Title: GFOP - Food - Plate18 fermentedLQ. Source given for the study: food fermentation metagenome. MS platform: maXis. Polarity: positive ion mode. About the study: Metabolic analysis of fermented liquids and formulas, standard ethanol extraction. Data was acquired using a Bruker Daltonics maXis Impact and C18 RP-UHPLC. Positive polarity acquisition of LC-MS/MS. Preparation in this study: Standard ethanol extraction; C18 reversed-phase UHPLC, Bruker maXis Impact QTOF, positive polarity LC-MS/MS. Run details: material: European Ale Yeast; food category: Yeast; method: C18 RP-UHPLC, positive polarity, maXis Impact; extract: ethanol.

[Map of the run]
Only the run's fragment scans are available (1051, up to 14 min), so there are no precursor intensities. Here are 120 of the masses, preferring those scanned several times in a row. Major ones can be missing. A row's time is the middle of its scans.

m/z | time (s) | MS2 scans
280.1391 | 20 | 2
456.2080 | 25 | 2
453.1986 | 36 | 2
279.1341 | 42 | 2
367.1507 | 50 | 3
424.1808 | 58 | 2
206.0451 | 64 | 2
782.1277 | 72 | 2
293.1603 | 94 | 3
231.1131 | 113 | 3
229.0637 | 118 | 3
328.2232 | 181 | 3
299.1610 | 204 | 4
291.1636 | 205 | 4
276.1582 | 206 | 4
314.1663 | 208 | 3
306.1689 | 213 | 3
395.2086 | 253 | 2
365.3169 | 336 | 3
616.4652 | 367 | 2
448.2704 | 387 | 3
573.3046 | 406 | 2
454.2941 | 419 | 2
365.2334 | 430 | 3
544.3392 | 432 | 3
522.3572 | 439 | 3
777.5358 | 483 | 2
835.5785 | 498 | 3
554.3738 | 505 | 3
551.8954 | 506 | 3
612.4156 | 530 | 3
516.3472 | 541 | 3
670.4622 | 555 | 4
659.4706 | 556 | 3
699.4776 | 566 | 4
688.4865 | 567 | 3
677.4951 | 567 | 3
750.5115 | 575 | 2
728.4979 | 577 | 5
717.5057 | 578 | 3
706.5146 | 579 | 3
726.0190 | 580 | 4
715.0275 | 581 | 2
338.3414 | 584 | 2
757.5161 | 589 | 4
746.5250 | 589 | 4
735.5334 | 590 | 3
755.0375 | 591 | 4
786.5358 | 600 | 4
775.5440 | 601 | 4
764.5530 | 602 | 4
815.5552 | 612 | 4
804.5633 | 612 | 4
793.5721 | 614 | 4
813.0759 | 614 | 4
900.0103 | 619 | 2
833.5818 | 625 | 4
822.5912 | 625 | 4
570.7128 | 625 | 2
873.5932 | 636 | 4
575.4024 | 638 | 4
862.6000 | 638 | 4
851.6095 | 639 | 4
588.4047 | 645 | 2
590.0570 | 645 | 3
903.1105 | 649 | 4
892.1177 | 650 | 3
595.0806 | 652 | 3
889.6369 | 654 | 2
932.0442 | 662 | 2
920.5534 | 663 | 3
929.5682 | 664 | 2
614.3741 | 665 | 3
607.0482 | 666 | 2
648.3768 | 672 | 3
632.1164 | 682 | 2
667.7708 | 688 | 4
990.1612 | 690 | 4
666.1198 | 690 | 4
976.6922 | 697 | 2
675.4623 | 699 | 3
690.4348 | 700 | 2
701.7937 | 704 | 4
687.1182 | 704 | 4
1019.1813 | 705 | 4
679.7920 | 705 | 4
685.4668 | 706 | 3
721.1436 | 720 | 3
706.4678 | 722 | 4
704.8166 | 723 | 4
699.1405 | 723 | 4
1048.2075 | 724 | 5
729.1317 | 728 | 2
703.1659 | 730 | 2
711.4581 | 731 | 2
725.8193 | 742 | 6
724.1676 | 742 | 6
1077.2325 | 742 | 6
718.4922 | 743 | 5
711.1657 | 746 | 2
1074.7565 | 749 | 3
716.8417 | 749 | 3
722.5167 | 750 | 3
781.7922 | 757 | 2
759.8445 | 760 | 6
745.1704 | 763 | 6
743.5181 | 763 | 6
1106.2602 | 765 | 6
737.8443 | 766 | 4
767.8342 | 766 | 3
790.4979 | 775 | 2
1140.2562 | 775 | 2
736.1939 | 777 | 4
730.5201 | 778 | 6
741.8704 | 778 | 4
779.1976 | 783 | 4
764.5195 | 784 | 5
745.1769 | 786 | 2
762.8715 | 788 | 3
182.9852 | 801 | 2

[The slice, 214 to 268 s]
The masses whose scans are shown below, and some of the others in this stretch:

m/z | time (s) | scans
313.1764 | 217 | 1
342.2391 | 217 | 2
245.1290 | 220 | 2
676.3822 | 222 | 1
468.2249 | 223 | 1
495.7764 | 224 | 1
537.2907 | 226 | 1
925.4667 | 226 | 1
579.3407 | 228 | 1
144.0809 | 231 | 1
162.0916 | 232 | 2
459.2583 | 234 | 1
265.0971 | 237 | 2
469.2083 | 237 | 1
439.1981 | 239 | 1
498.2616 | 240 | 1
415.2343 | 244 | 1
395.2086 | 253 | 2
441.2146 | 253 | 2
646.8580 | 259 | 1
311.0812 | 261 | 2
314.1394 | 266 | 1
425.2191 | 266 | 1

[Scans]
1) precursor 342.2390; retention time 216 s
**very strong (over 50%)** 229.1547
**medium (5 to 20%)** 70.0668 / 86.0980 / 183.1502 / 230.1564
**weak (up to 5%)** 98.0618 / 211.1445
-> [M+H]+ of diprotin A (C17H31N3O4); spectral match. CCC(C)C(N)C(=O)N1CCCC1C(=O)NC(C(=O)O)C(C)CC Regioisomers cannot be ruled out by MS2.
Fragment ions:
  229.1547: C11H21N2O3+
  211.1445: C11H19N2O2+
  183.1502: C10H19N2O+

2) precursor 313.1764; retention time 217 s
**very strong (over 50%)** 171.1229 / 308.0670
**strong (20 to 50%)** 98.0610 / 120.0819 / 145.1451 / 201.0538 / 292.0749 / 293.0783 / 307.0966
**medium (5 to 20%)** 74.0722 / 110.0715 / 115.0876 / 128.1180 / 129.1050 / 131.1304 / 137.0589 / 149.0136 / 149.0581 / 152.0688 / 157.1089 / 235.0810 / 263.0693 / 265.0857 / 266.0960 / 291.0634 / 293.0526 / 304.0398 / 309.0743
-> Low-mass fragments fit 145.1451 C6H17N4+, 128.1180 C6H14N3+, 120.0819 C8H10N+, 115.0876 C5H11N2O+, 98.0610 C5H8NO+, 74.0722 C2H8N3+. Formula: undetermined. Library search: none.

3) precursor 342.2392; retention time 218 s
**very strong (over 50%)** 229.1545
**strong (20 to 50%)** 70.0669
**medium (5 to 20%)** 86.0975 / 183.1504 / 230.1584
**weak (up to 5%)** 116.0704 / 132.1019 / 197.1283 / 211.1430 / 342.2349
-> diprotin A, C17H31N3O4, [M+H]+, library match (level 2). SMILES CCC(C)C(N)C(=O)N1CCCC1C(=O)NC(C(=O)O)C(C)CC A positional isomer or stereoisomer could give the same spectrum.
Fragment ions:
  229.1545: C11H21N2O3+
  183.1504: C10H19N2O+
  132.1019: C6H14NO2+
  116.0704: C5H10NO2+
  86.0975: C5H12N+

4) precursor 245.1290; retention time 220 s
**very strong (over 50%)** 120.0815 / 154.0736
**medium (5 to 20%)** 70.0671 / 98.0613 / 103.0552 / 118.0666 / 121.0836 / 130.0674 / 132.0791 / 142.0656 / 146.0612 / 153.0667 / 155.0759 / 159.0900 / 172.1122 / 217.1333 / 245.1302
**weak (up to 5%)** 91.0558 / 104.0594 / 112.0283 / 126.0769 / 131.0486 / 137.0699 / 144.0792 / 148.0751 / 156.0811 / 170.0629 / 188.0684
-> Likely cyclo(L-Phe-D-Pro), O=C1NC(Cc2ccccc2)C(=O)N2CCCC12 or a close isomer (C14H16N2O2, [M+H]+). Likely class: Carboxylic acids and derivatives.
Fragment ions:
  245.1302: C14H17N2O2+ (precursor)
  217.1333: C13H17N2O+ (loss of CO)
  172.1122: C12H14N+ (loss of C2H3NO2)
  154.0736: C7H10N2O2+•
  153.0667: C7H9N2O2+ (loss of C7H8)
  146.0612: C9H8NO+ (loss of C5H9NO)
  142.0656: C10H8N+
  120.0815: C8H10N+
  103.0552: C8H7+

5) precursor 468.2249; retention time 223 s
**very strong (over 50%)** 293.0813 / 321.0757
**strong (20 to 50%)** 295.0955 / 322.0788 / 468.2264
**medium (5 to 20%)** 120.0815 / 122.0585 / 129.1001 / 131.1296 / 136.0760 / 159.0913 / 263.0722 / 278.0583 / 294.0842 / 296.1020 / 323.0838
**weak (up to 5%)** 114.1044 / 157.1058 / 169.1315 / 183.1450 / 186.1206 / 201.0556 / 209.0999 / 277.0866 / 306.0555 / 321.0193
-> Low-mass fragments fit 159.0913 C10H11N2+, 136.0760 C8H10NO+, 131.1296 C5H15N4+, 120.0815 C8H10N+. Formula: undetermined. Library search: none.

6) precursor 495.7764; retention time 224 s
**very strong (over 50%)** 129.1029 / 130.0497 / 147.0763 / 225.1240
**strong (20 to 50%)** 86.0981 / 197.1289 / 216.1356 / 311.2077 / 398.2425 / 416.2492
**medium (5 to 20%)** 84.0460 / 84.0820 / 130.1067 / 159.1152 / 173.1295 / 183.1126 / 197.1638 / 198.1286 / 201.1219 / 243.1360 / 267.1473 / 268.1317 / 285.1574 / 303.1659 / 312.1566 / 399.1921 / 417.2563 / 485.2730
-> Low-mass fragments fit 147.0763 C5H11N2O3+, 130.0497 C5H8NO3+, 129.1029 C6H13N2O+. Formula: undetermined. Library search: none.

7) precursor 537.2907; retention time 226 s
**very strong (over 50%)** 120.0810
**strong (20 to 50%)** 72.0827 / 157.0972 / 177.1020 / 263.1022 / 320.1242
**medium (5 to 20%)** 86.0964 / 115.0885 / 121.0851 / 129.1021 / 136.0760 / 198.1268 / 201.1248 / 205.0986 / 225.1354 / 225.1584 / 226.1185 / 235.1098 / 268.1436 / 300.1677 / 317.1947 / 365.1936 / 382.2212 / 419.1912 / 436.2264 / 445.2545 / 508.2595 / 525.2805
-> Low-mass fragments fit 136.0760 C8H10NO+, 120.0810 C8H10N+, 86.0964 C5H12N+. Formula: undetermined. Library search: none.

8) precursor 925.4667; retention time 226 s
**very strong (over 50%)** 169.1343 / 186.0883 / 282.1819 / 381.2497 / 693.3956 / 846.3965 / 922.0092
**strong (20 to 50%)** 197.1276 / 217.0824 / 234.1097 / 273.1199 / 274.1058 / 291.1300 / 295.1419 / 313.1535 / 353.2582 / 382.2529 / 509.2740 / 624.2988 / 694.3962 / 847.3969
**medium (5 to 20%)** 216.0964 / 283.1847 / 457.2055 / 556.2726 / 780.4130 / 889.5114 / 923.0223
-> Low-mass fragments fit 169.1343 C9H17N2O+. Formula: undetermined. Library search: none.

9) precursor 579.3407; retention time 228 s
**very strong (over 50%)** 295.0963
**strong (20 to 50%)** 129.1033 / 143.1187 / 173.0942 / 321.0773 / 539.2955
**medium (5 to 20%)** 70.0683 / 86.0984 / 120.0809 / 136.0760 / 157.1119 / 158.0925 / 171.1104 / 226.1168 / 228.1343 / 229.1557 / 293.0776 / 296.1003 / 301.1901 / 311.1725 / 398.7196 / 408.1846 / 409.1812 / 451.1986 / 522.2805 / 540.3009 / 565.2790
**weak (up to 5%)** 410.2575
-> Low-mass fragments fit 158.0925 C6H12N3O2+, 143.1187 C7H15N2O+, 129.1033 C6H13N2O+, 120.0809 C8H10N+. Formula: undetermined. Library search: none.

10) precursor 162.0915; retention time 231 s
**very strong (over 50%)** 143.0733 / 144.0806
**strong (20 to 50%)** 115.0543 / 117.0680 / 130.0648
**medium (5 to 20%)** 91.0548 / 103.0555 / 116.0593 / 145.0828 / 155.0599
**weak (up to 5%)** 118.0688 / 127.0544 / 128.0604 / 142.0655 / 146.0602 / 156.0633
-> Likely Indole-3-ethanol, OCCc1c[nH]c2ccccc12 (C10H11NO, [M+H]+). Likely class: Indoles and derivatives.
Ranked candidates for C10H11NO [M+H]+:
  Indole-3-ethanol, OCCc1c[nH]c2ccccc12: 77%
  none of these: 23%
Fragment ions:
  144.0806: C10H10N+ (loss of H2O)
  143.0733: C10H9N+•
  130.0648: C9H8N+ indolylmethyl (quinolinium)
  127.0544: C10H7+ (loss of H2O + NH3)
  115.0543: C9H7+ (loss of CH5NO)
  91.0548: C7H7+ (loss of C3H5NO)

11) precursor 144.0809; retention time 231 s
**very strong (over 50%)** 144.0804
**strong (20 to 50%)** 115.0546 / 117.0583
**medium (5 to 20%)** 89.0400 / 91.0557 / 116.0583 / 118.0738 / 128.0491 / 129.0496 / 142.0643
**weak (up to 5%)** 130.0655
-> Elutes with scan 10, and the two masses fit one molecule, C10H11NO, as [M+H]+ there and [M+H-H2O]+ here. The ion is then C10H10N+.
Fragment ions:
  144.0804: C10H10N+ (precursor)
  130.0655: C9H8N+ (loss of CH2)
  128.0491: C9H6N+ (loss of CH4)
  117.0583: C8H7N+•
  115.0546: C9H7+ (loss of CH3N)

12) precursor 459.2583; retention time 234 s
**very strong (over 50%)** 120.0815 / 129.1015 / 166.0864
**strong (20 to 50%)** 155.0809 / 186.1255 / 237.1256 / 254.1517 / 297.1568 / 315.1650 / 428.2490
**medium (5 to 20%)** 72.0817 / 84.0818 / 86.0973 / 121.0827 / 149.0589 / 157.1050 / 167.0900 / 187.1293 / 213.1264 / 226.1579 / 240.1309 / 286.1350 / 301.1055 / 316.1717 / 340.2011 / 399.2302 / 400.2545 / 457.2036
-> Low-mass fragments fit 120.0815 C8H10N+, 86.0973 C5H12N+, 84.0818 C5H10N+, 72.0817 C4H10N+. Formula: undetermined. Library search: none.

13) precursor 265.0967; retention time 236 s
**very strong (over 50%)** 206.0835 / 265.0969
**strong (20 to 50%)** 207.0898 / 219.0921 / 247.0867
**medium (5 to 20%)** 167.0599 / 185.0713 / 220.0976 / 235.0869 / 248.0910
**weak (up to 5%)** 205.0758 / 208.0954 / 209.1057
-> Likely Perlolyrine, OCc1ccc(-c2nccc3c2[nH]c2ccccc23)o1 (C16H12N2O2, [M+H]+).
Ranked candidates for C16H12N2O2 [M+H]+:
  Perlolyrine, OCc1ccc(-c2nccc3c2[nH]c2ccccc23)o1: 74%
  none of these: 26%
Fragment ions:
  265.0969: C16H13N2O2+ (precursor)
  247.0867: C16H11N2O+ (loss of H2O)
  235.0869: C15H11N2O+ (loss of CH2O)
  219.0921: C15H11N2+ (loss of CH2O2)
  206.0835: C14H10N2+•
  185.0713: C11H9N2O+ (loss of C5H4O)
  167.0599: C11H7N2+ (piece *c1nccc2c1[nH]c1ccccc12)

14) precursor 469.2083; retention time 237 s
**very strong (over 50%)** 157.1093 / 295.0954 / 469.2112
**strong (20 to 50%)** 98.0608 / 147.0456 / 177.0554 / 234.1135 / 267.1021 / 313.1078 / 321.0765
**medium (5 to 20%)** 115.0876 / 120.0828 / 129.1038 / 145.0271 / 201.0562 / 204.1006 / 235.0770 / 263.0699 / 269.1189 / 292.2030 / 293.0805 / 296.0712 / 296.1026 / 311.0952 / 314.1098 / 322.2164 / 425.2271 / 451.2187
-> Probably not a sample metabolite as such: calcium adduct ion, CaC18H36N3O7Na+.

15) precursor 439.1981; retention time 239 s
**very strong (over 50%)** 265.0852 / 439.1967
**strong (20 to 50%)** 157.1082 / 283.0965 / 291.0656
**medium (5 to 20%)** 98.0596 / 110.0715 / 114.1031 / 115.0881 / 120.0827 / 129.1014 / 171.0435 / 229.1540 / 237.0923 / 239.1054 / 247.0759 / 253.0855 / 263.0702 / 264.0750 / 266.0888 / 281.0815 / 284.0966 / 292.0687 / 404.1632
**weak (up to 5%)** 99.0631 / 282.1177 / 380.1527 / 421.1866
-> Tentatively NC(N)=NCCCCNC(=O)C1c2cc(C=CC(=O)O)ccc2OC1c1ccc(O)cc1 or a related isomer (C23H26N4O5, [M+H]+).
Ranked candidates for C23H26N4O5 [M+H]+:
  NC(N)=NCCCCNC(=O)C1c2cc(C=CC(=O)O)ccc2OC1c1ccc(O)cc1: 38%
  NC(N)=NCCCCNC(=O)C=Cc1ccc2c(c1)C(C(=O)O)C(c1ccc(O)cc1)O2: 7%
  N=C(N)NCCCCNC(=O)C1C(=Cc2ccc(O)cc2)C(=O)OC1c1ccc(O)cc1 (in silico): 3%
  none of these: 52%
Fragment ions:
  439.1967: C23H27N4O5+ (precursor)
  421.1866: C23H25N4O4+ (loss of H2O)
  404.1632: C23H22N3O4+ (loss of H2O + NH3)
  291.0656: C18H11O4+
  283.0965: C17H15O4+
  281.0815: C17H13O4+
  263.0702: C17H11O3+
  253.0855: C16H13O3+
  247.0759: C17H11O2+
  239.1054: C14H13N3O+•
  237.0923: C16H13O2+
  229.1540: C11H21N2O3+
  171.0435: C11H7O2+
  157.1082: C6H13N4O+
  114.1031: C5H12N3+
  110.0715: C5H8N3+
  98.0596: C5H8NO+

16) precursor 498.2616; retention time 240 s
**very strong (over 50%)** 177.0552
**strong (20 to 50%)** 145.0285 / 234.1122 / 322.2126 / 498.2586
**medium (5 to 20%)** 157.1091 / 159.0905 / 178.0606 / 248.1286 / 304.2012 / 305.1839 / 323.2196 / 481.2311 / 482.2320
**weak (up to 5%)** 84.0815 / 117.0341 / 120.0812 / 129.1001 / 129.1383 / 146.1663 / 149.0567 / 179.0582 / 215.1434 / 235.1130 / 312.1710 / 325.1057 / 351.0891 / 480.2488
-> Composition C27H36N3O6+; not identified further. Likely class: Phenols.
Fragment ions:
  498.2586: C27H36N3O6+ (precursor)
  322.2126: C17H28N3O3+
  304.2012: C17H26N3O2+
  248.1286: C14H18NO3+
  234.1122: C13H16NO3+
  177.0552: C10H9O3+
  146.1663: C7H20N3+
  145.0285: C9H5O2+
  129.1383: C7H17N2+

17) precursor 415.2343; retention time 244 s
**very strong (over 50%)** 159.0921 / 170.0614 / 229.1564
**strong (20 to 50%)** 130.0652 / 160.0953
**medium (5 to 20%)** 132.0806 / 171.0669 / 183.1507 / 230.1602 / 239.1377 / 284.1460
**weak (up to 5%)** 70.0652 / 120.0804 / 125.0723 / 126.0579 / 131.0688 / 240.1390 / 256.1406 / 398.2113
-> Composition C22H31N4O4+; not identified further.
Fragment ions:
  240.1390: C16H18NO+
  229.1564: C11H21N2O3+
  159.0921: C10H11N2+
  132.0806: C9H10N+
  130.0652: C9H8N+
  120.0804: C8H10N+
  70.0652: C4H8N+

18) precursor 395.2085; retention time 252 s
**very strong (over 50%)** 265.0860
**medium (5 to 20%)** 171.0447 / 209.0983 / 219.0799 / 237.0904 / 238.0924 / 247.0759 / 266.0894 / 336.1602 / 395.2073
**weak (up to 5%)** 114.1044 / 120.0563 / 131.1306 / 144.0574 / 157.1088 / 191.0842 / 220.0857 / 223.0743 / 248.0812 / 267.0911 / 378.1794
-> C22H27N4O3+; most likely C22H26N4O3 as [M+H]+. No structure assigned.
Ranked candidates for C22H26N4O3 [M+H]+:
  NC(N)=NCCCCNC(=O)C=Cc1ccc2c(c1)CC(c1ccc(O)cc1)O2: 7%
  N=C(N)NCCCCNC(=O)C=Cc1ccc(O)c(C=Cc2ccc(O)cc2)c1 (in silico): 6%
  N=C(N)NCCCCNC(=O)C(C=Cc1ccc(O)cc1)=Cc1ccc(O)cc1 (in silico): 5%
  none of these: 82%
Fragment ions:
  395.2073: C22H27N4O3+ (precursor)
  336.1602: C21H22NO3+ (loss of CH5N3)
  265.0860: C17H13O3+
  247.0759: C17H11O2+
  219.0799: C16H11O+
  171.0447: C11H7O2+

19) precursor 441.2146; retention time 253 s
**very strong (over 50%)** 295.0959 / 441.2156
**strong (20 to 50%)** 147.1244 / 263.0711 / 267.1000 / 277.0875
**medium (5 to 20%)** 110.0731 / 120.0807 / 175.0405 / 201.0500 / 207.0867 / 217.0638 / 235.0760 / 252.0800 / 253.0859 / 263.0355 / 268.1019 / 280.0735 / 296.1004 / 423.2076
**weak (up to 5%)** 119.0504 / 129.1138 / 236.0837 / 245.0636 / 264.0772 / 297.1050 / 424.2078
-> Low-mass fragments fit 147.1244 C5H15N4O+, 120.0807 C8H10N+. Formula: undetermined. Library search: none.

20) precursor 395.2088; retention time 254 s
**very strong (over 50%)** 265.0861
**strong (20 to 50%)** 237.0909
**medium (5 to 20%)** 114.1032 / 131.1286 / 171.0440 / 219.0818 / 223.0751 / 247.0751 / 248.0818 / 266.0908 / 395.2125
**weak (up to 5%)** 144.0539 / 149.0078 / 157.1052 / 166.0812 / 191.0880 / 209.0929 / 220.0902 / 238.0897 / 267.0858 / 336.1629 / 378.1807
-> C22H27N4O3+; most likely C22H26N4O3 as [M+H]+. No structure assigned.
Ranked candidates for C22H26N4O3 [M+H]+:
  NC(N)=NCCCCNC(=O)C=Cc1ccc2c(c1)CC(c1ccc(O)cc1)O2: 7%
  N=C(N)NCCCCNC(=O)C=Cc1ccc(O)c(C=Cc2ccc(O)cc2)c1 (in silico): 6%
  N=C(N)NCCCCNC(=O)C(C=Cc1ccc(O)cc1)=Cc1ccc(O)cc1 (in silico): 5%
  none of these: 82%
Fragment ions:
  395.2125: C22H27N4O3+ (precursor)
  265.0861: C17H13O3+
  248.0818: C15H10N3O+
  247.0751: C17H11O2+
  237.0909: C16H13O2+
  223.0751: C15H11O2+
  219.0818: C16H11O+
  171.0440: C11H7O2+
  131.1286: C5H15N4+
  114.1032: C5H12N3+

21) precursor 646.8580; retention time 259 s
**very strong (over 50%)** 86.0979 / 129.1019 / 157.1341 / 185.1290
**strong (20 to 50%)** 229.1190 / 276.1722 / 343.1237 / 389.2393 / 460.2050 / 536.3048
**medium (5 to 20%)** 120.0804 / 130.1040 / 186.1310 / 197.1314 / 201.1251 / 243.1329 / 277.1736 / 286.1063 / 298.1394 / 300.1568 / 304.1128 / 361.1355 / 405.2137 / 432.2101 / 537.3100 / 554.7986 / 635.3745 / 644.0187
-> Low-mass fragments fit 157.1341 C8H17N2O+, 120.0804 C8H10N+. Formula: undetermined. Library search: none.

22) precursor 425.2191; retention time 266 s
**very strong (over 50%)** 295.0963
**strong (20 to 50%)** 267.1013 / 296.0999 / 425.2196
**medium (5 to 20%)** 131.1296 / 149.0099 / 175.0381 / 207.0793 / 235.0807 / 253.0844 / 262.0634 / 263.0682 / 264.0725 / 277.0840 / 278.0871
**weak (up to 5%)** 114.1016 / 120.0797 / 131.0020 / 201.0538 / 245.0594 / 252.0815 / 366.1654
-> C23H29N4O4+; most likely C23H28N4O4 as [M+H]+. No structure assigned.
Fragment ions:
  425.2196: C23H29N4O4+ (precursor)
  295.0963: C18H15O4+
  277.0840: C16H11N3O2+•
  267.1013: C17H15O3+
  263.0682: C15H9N3O2+•
  131.1296: C5H15N4+

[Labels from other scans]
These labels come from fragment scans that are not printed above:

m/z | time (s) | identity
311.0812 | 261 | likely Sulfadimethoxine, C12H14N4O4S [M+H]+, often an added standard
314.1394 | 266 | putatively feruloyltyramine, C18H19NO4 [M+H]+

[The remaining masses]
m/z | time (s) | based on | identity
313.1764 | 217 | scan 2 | unknown
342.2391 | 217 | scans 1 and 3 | putatively diprotin A or an isomer, C17H31N3O4 [M+H]+
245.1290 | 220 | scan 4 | likely cyclo(L-Phe-D-Pro) or an isomer, C14H16N2O2 [M+H]+
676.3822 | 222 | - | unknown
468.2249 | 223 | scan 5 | unknown
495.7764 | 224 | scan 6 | unknown
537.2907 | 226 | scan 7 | unknown
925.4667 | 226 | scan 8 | unknown
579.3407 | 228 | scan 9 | unknown
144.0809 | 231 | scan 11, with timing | probably [M+H-H2O]+ of the molecule that gives 162.0916 (likely Indole-3-ethanol)
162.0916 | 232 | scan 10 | likely Indole-3-ethanol, C10H11NO [M+H]+
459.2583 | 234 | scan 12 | unknown
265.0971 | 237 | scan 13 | likely Perlolyrine, C16H12N2O2 [M+H]+
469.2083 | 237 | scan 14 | probably a calcium adduct ion
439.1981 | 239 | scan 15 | tentatively NC(N)=NCCCCNC(=O)C1c2cc(C=CC(=O)O)ccc2OC1c1ccc(O)cc1 or an isomer, C23H26N4O5 [M+H]+
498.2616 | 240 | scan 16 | C27H36N3O6+
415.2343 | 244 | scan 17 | C22H31N4O4+
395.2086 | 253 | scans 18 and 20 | probably C22H26N4O3 [M+H]+
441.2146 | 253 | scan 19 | unknown
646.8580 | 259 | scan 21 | unknown
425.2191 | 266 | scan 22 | probably C23H28N4O4 [M+H]+

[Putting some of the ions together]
- At 232 s, 2 masses probably come from one molecule, likely Indole-3-ethanol (C10H11NO): 162.0916 [M+H]+ and 144.0809 [M+H-H2O]+.